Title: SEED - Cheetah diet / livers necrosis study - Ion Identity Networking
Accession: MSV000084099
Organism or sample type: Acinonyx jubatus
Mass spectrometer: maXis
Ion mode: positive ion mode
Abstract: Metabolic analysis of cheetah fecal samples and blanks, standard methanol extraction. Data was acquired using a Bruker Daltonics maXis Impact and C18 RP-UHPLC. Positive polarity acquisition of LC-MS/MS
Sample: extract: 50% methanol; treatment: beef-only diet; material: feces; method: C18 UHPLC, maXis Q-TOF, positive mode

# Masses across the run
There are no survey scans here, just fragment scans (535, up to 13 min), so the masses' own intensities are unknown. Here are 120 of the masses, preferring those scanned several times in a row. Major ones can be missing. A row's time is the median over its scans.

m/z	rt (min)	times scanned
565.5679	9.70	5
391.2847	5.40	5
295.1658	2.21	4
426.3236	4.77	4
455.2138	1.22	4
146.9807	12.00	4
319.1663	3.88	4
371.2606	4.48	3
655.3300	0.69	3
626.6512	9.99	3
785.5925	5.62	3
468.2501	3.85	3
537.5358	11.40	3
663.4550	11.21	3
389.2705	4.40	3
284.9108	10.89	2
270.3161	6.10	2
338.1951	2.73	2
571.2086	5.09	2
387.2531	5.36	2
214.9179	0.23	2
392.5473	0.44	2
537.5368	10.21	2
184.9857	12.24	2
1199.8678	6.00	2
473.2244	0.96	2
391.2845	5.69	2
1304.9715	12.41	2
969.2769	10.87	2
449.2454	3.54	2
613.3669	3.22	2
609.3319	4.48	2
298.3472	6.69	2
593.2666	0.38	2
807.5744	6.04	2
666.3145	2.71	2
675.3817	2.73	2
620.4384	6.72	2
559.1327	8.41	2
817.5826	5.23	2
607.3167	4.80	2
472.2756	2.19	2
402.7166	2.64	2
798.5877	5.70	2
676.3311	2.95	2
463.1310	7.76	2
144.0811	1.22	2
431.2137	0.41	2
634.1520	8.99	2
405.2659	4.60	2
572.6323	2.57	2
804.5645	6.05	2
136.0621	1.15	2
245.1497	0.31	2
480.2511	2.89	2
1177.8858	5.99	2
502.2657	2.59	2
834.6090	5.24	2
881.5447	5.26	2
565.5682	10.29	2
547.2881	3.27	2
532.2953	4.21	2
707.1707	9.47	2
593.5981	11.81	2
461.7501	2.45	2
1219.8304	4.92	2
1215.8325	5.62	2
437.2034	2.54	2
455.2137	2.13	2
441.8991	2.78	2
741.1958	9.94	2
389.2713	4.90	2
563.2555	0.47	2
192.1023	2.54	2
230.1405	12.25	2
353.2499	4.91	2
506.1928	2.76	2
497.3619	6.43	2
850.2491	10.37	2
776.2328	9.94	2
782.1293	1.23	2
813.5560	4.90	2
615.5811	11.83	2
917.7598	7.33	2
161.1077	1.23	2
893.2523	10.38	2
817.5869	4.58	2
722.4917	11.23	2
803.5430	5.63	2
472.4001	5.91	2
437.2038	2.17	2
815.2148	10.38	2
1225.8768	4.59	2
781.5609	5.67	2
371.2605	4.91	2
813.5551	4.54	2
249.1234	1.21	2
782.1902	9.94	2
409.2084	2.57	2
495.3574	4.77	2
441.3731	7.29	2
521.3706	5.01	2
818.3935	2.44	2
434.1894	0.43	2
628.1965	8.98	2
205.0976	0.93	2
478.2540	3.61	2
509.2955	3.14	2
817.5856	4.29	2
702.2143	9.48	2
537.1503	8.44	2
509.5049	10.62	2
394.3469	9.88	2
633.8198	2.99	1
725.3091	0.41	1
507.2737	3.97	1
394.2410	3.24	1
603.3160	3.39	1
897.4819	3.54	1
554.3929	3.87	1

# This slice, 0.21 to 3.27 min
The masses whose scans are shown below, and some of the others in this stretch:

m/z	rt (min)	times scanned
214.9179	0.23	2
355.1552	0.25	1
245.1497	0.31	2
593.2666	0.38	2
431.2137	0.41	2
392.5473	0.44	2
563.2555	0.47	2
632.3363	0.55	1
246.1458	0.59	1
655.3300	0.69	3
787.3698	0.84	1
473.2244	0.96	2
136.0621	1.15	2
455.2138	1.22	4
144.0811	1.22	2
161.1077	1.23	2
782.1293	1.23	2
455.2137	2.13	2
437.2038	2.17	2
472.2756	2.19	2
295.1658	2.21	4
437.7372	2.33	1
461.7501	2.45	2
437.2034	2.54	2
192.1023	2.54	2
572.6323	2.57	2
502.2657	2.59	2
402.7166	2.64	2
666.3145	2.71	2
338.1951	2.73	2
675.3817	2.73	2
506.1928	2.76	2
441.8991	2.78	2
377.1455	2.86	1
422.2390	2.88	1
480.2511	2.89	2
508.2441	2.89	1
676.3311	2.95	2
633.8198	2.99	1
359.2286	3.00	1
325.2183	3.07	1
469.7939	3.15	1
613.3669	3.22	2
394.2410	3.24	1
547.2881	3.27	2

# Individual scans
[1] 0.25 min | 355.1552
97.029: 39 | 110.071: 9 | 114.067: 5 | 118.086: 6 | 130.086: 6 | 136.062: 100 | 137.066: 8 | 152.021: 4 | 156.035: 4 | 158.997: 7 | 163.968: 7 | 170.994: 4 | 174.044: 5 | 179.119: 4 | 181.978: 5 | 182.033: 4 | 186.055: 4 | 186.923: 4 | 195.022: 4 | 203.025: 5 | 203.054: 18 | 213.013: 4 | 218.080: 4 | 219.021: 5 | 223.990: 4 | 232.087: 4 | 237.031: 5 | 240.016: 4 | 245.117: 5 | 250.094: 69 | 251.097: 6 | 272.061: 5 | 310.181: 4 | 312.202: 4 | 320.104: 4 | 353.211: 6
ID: Composition C14H23N6O3S+; not identified further. (p = 1.00).
Assigned peaks: 97.029 C5H5O2+; 110.071 C5H8N3+; 114.067 C4H8N3O+; 130.086 C6H12NO2+; 136.062 C5H6N5+; 179.119 C10H15N2O+; 203.025 C5H7N4O3S+; 250.094 C10H12N5O3+

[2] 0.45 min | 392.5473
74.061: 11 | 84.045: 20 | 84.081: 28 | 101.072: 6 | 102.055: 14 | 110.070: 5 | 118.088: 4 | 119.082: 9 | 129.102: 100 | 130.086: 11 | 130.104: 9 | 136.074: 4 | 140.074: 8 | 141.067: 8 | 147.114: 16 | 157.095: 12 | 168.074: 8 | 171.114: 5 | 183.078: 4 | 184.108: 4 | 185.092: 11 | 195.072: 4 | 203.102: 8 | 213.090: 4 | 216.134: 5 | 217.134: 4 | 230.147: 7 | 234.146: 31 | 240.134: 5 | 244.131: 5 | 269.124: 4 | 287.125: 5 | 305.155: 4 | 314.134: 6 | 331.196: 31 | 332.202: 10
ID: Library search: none. No confident formula. Fragments with one fitting formula: 102.055 C4H8NO2+, 101.072 C4H9N2O+, 84.081 C5H10N+, 84.045 C4H6NO+, 74.061 C3H8NO+. Often a marker: 84.081 (lysine or pipecolate immonium), 84.045 (glutamate or glutamine fragment); isomers are possible.

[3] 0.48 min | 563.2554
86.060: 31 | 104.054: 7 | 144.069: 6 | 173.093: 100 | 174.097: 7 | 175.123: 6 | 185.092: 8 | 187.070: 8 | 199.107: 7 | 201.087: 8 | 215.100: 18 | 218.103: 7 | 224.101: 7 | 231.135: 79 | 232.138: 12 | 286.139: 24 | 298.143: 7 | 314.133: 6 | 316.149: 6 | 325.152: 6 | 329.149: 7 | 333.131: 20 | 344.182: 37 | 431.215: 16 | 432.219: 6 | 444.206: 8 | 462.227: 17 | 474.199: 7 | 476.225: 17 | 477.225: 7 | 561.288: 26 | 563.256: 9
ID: Tentative composition C23H39N4O12+. (p = 0.62).
Assigned peaks: 86.060 C4H8NO+; 173.093 C7H13N2O3+; 175.123 C11H15N2+; 185.092 C8H13N2O3+; 201.087 C8H13N2O4+; 215.100 C4H15N4O6+; 218.103 C9H16NO5+; 231.135 C10H19N2O4+; 286.139 C12H20N3O5+; 329.149 C13H21N4O6+; 333.131 C13H21N2O8+; 344.182 C15H26N3O6+; 431.215 C18H31N4O8+; 444.206 C17H34NO12+; 474.199 C21H32NO11+; 476.225 C20H34N3O10+; 563.256 C23H39N4O12+ precursor

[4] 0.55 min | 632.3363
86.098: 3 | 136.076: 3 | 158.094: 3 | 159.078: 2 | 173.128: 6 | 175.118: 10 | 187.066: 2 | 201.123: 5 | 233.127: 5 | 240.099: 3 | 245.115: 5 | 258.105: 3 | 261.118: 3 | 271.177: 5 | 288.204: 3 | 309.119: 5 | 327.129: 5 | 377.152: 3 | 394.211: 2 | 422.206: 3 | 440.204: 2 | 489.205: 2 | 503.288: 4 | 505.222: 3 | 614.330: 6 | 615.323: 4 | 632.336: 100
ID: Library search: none. No confident formula. Mass differences fit H2O to 614.330. Fragments with one fitting formula: 86.098 C5H12N+. Often a marker: 86.098 (leucine or isoleucine immonium); isomers are possible.

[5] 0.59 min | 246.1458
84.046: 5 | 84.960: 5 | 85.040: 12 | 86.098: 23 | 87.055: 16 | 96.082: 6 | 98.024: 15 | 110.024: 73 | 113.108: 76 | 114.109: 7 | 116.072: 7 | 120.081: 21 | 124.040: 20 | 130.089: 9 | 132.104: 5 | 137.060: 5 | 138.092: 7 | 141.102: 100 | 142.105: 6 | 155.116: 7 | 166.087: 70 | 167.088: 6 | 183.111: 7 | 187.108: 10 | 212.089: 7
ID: Tentatively Asn-Leu, CC(C)CC(NC(=O)C(N)CC(N)=O)C(=O)O or a related isomer (C10H19N3O4, [M+H]+). (p = 0.65).
Assigned peaks: 85.040 C3H5N2O+; 86.098 C5H12N+; 87.055 C3H7N2O+; 96.082 C6H10N+; 98.024 C4H4NO2+; 110.024 C5H4NO2+; 113.108 C6H13N2+; 116.072 C5H10NO2+; 120.081 C8H10N+; 124.040 C6H6NO2+; 132.104 C6H14NO2+; 137.060 C8H9O2+; 138.092 C8H12NO+; 141.102 C7H13N2O+; 166.087 C9H12NO2+; 187.108 C8H15N2O3+

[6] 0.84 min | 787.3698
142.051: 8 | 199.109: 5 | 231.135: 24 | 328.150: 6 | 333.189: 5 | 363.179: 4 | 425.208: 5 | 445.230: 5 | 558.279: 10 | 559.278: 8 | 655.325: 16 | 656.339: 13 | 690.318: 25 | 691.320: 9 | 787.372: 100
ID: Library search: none. No confident formula. Mass differences fit C5H8O4 to 655.325. Fragments with one fitting formula: 142.051 C6H8NO3+.

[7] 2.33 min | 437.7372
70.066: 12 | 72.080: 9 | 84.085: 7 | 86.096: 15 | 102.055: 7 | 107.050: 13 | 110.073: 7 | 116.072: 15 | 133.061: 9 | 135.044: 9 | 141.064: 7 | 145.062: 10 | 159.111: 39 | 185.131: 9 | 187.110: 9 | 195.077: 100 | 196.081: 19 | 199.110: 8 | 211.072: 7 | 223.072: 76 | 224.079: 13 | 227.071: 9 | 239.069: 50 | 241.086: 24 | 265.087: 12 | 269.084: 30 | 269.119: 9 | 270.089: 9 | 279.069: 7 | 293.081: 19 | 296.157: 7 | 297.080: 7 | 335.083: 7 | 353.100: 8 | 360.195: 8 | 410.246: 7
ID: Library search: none. No confident formula. Fragments with one fitting formula: 102.055 C4H8NO2+, 86.096 C5H12N+, 72.080 C4H10N+, 70.066 C4H8N+. Often a marker: 86.096 (leucine or isoleucine immonium); isomers are possible.

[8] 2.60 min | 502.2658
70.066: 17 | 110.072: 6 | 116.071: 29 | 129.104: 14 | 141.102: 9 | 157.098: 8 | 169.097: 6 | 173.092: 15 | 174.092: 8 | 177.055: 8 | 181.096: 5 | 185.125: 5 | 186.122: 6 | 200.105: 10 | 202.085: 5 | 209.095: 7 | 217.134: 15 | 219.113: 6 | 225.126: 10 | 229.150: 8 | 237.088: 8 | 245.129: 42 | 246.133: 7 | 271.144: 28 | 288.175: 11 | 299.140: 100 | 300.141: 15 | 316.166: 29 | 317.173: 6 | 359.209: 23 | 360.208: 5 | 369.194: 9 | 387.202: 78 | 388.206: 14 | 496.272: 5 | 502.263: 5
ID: Tentative composition C25H36N5O6+. (p = 0.65).
Assigned peaks: 70.066 C4H8N+; 110.072 C5H8N3+; 116.071 C5H10NO2+; 157.098 C7H13N2O2+; 173.092 C7H13N2O3+; 174.092 C11H12NO+; 177.055 C10H9O3+; 217.134 C13H17N2O+; 219.113 C12H15N2O2+; 225.126 C11H17N2O3+; 237.088 C11H13N2O4+; 245.129 C14H17N2O2+; 288.175 C21H22N+; 299.140 C17H19N2O3+; 316.166 C17H22N3O3+; 317.173 C14H25N2O6+; 359.209 C19H27N4O3+; 360.208 C23H26N3O+; 369.194 C20H25N4O3+; 387.202 C20H27N4O4+; 502.263 C25H36N5O6+ precursor

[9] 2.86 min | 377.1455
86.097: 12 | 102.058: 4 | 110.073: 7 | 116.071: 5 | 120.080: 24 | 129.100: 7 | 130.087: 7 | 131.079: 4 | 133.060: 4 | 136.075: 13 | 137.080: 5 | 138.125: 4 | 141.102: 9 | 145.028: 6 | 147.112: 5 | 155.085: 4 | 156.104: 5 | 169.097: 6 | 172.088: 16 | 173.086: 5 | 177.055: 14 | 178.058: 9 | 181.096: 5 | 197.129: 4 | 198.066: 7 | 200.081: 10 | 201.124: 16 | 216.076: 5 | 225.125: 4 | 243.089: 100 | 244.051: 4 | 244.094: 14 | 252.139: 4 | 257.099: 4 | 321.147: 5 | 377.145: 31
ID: [M+H]+ of C17H20N4O6, probably Riboflavin, Cc1cc2nc3c(=O)[nH]c(=O)nc-3n(CC(O)C(O)C(O)CO)c2cc1C. (p = 0.72).
Structure candidates for C17H20N4O6 [M+H]+, most likely first: Riboflavin, Cc1cc2nc3c(=O)[nH]c(=O)nc-3n(CC(O)C(O)C(O)CO)c2cc1C 72%; Cc1cc2nc(-c3nnco3)c(=O)n(CC(O)C(O)C(O)CO)c2cc1C 9%; Cc1cccc2c1nc1c(=O)n(C)c(=O)nc-1n2CC(O)C(O)C(O)CO 5%; Cc1cc2nc3[nH]c(=O)n(CC(O)C(O)C(O)CO)c(=O)c3nc2cc1C 4%; other 10%
Assigned peaks: 86.097 C5H12N+; 116.071 C5H10NO2+; 120.080 C8H10N+; 130.087 C6H12NO2+; 136.075 C8H10NO+; 141.102 C7H13N2O+; 147.112 C6H15N2O2+; 169.097 C8H13N2O2+; 172.088 C10H10N3+; 177.055 C10H9O3+; 181.096 C9H13N2O2+; 197.129 C10H17N2O2+; 198.066 C11H8N3O+; 200.081 C11H10N3O+; 201.124 C9H17N2O3+; 216.076 C11H10N3O2+; 225.125 C11H17N2O3+; 321.147 C16H21N2O5+; 377.145 C17H21N4O6+ precursor

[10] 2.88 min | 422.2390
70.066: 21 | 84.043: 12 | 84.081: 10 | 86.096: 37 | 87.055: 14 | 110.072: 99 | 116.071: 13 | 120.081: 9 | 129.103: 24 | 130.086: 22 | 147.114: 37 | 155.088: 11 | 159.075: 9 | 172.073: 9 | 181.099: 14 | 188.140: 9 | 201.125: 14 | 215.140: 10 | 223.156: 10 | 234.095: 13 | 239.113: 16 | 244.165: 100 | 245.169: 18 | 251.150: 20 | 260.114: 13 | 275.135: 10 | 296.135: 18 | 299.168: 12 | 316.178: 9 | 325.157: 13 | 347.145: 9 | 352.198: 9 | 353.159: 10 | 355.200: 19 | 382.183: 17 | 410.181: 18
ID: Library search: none. No confident formula. Fragments with one fitting formula: 116.071 C5H10NO2+, 87.055 C3H7N2O+, 86.096 C5H12N+, 84.081 C5H10N+, 70.066 C4H8N+. Often a marker: 86.096 (leucine or isoleucine immonium), 70.066 (proline immonium); isomers are possible.

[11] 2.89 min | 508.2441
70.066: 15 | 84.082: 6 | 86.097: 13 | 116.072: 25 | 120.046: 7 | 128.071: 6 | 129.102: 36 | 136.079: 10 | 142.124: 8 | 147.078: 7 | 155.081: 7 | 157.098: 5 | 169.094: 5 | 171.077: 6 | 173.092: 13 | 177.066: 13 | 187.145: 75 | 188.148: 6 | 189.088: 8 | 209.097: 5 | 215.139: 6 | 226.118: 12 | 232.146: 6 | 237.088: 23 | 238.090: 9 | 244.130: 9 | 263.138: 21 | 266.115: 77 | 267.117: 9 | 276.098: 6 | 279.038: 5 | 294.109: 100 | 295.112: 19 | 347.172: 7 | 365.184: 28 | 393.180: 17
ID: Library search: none. No confident formula. Fragments with one fitting formula: 142.124 C8H16NO+, 116.072 C5H10NO2+, 86.097 C5H12N+, 84.082 C5H10N+, 70.066 C4H8N+. Often a marker: 70.066 (proline immonium); isomers are possible.

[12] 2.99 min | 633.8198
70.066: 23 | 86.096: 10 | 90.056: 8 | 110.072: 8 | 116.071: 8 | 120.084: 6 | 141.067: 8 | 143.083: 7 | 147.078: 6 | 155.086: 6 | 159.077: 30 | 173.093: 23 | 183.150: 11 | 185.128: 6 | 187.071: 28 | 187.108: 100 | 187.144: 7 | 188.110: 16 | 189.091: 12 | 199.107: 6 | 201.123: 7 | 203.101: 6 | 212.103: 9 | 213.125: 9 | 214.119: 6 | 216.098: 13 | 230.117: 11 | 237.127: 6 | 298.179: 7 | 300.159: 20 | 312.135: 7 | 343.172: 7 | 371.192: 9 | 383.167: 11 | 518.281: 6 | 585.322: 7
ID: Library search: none. No confident formula. Fragments with one fitting formula: 116.071 C5H10NO2+, 90.056 C3H8NO2+, 86.096 C5H12N+, 70.066 C4H8N+. Often a marker: 70.066 (proline immonium); isomers are possible.

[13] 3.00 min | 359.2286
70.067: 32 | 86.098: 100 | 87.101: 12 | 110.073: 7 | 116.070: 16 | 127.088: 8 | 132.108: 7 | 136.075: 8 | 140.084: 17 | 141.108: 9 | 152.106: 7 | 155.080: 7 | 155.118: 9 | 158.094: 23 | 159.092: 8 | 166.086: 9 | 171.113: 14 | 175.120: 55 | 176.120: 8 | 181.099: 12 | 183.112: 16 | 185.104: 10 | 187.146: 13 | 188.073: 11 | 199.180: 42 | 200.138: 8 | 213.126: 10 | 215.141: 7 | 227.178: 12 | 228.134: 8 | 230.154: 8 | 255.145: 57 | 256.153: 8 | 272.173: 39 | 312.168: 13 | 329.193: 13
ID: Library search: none. No confident formula. Fragments with one fitting formula: 159.092 C10H11N2+, 127.088 C6H11N2O+, 116.070 C5H10NO2+, 86.098 C5H12N+, 70.067 C4H8N+. Often a marker: 86.098 (leucine or isoleucine immonium), 70.067 (proline immonium); isomers are possible.

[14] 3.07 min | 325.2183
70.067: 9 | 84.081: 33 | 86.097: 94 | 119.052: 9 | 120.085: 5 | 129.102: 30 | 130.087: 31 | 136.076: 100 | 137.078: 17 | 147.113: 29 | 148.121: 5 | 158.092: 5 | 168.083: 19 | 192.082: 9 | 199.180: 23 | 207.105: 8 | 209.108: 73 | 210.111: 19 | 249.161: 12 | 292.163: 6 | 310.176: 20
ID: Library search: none. No confident formula. Fragments with one fitting formula: 86.097 C5H12N+, 84.081 C5H10N+. Often a marker: 86.097 (leucine or isoleucine immonium), 84.081 (lysine or pipecolate immonium); isomers are possible.

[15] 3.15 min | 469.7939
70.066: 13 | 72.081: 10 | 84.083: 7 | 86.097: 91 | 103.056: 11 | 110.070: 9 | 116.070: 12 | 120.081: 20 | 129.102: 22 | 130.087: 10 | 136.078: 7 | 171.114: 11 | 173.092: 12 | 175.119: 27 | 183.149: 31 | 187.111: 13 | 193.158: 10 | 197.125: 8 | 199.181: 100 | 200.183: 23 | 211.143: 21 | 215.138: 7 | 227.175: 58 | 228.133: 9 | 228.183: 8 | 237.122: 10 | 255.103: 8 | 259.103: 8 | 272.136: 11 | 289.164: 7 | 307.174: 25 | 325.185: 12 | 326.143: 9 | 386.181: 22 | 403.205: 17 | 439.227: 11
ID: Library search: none. No confident formula. Fragments with one fitting formula: 120.081 C8H10N+, 116.070 C5H10NO2+, 103.056 C8H7+, 86.097 C5H12N+, 72.081 C4H10N+, 70.066 C4H8N+. Often a marker: 120.081 (phenylalanine immonium), 86.097 (leucine or isoleucine immonium); isomers are possible.

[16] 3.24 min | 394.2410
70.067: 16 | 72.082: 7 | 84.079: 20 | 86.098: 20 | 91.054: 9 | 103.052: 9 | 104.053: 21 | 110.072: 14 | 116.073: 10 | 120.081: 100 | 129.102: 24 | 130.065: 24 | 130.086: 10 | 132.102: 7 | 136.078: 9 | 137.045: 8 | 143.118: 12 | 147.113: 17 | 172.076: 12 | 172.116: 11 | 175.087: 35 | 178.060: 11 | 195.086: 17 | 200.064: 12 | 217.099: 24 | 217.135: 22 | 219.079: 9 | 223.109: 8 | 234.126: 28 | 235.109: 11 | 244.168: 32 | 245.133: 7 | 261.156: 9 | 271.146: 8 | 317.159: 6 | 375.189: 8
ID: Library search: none. No confident formula. Fragments with one fitting formula: 147.113 C6H15N2O2+, 120.081 C8H10N+, 72.082 C4H10N+, 70.067 C4H8N+. Often a marker: 120.081 (phenylalanine immonium), 70.067 (proline immonium); isomers are possible.

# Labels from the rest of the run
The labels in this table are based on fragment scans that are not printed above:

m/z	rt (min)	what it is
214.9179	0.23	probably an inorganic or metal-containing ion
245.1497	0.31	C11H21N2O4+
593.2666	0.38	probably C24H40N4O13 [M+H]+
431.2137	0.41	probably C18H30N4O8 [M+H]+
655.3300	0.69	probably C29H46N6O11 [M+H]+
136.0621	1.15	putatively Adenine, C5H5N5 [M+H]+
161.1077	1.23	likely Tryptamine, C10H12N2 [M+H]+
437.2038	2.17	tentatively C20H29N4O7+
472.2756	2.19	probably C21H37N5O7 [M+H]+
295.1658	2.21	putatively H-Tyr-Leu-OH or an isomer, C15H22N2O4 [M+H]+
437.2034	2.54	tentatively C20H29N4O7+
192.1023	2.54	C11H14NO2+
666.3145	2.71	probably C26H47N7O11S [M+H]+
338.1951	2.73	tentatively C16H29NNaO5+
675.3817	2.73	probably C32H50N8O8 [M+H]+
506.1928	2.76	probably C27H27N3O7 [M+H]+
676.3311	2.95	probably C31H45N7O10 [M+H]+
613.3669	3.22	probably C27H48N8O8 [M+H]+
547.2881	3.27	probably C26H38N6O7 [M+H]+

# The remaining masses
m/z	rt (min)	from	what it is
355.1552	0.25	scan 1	C14H23N6O3S+
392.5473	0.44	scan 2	unassigned
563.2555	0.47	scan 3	tentatively C23H39N4O12+
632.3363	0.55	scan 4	unassigned
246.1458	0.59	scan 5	tentatively Asn-Leu or an isomer, C10H19N3O4 [M+H]+
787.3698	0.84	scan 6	unassigned
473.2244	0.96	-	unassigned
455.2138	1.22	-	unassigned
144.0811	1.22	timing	probably [M+H-NH3]+ of the molecule that gives 161.1077 (likely Tryptamine)
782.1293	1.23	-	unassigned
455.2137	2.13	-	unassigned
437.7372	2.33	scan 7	unassigned
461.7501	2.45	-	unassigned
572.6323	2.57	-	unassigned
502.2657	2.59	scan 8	tentatively C25H36N5O6+
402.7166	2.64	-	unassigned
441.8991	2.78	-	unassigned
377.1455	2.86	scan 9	likely Riboflavin, C17H20N4O6 [M+H]+
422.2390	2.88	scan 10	unassigned
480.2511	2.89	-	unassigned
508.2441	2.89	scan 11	unassigned
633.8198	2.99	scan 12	unassigned
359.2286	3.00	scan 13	unassigned
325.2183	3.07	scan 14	unassigned
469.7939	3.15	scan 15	unassigned
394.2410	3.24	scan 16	unassigned

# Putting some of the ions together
- At 1.23 min, 2 masses probably come from one molecule, likely Tryptamine (C10H12N2): 161.1077 [M+H]+ and 144.0811 [M+H-NH3]+.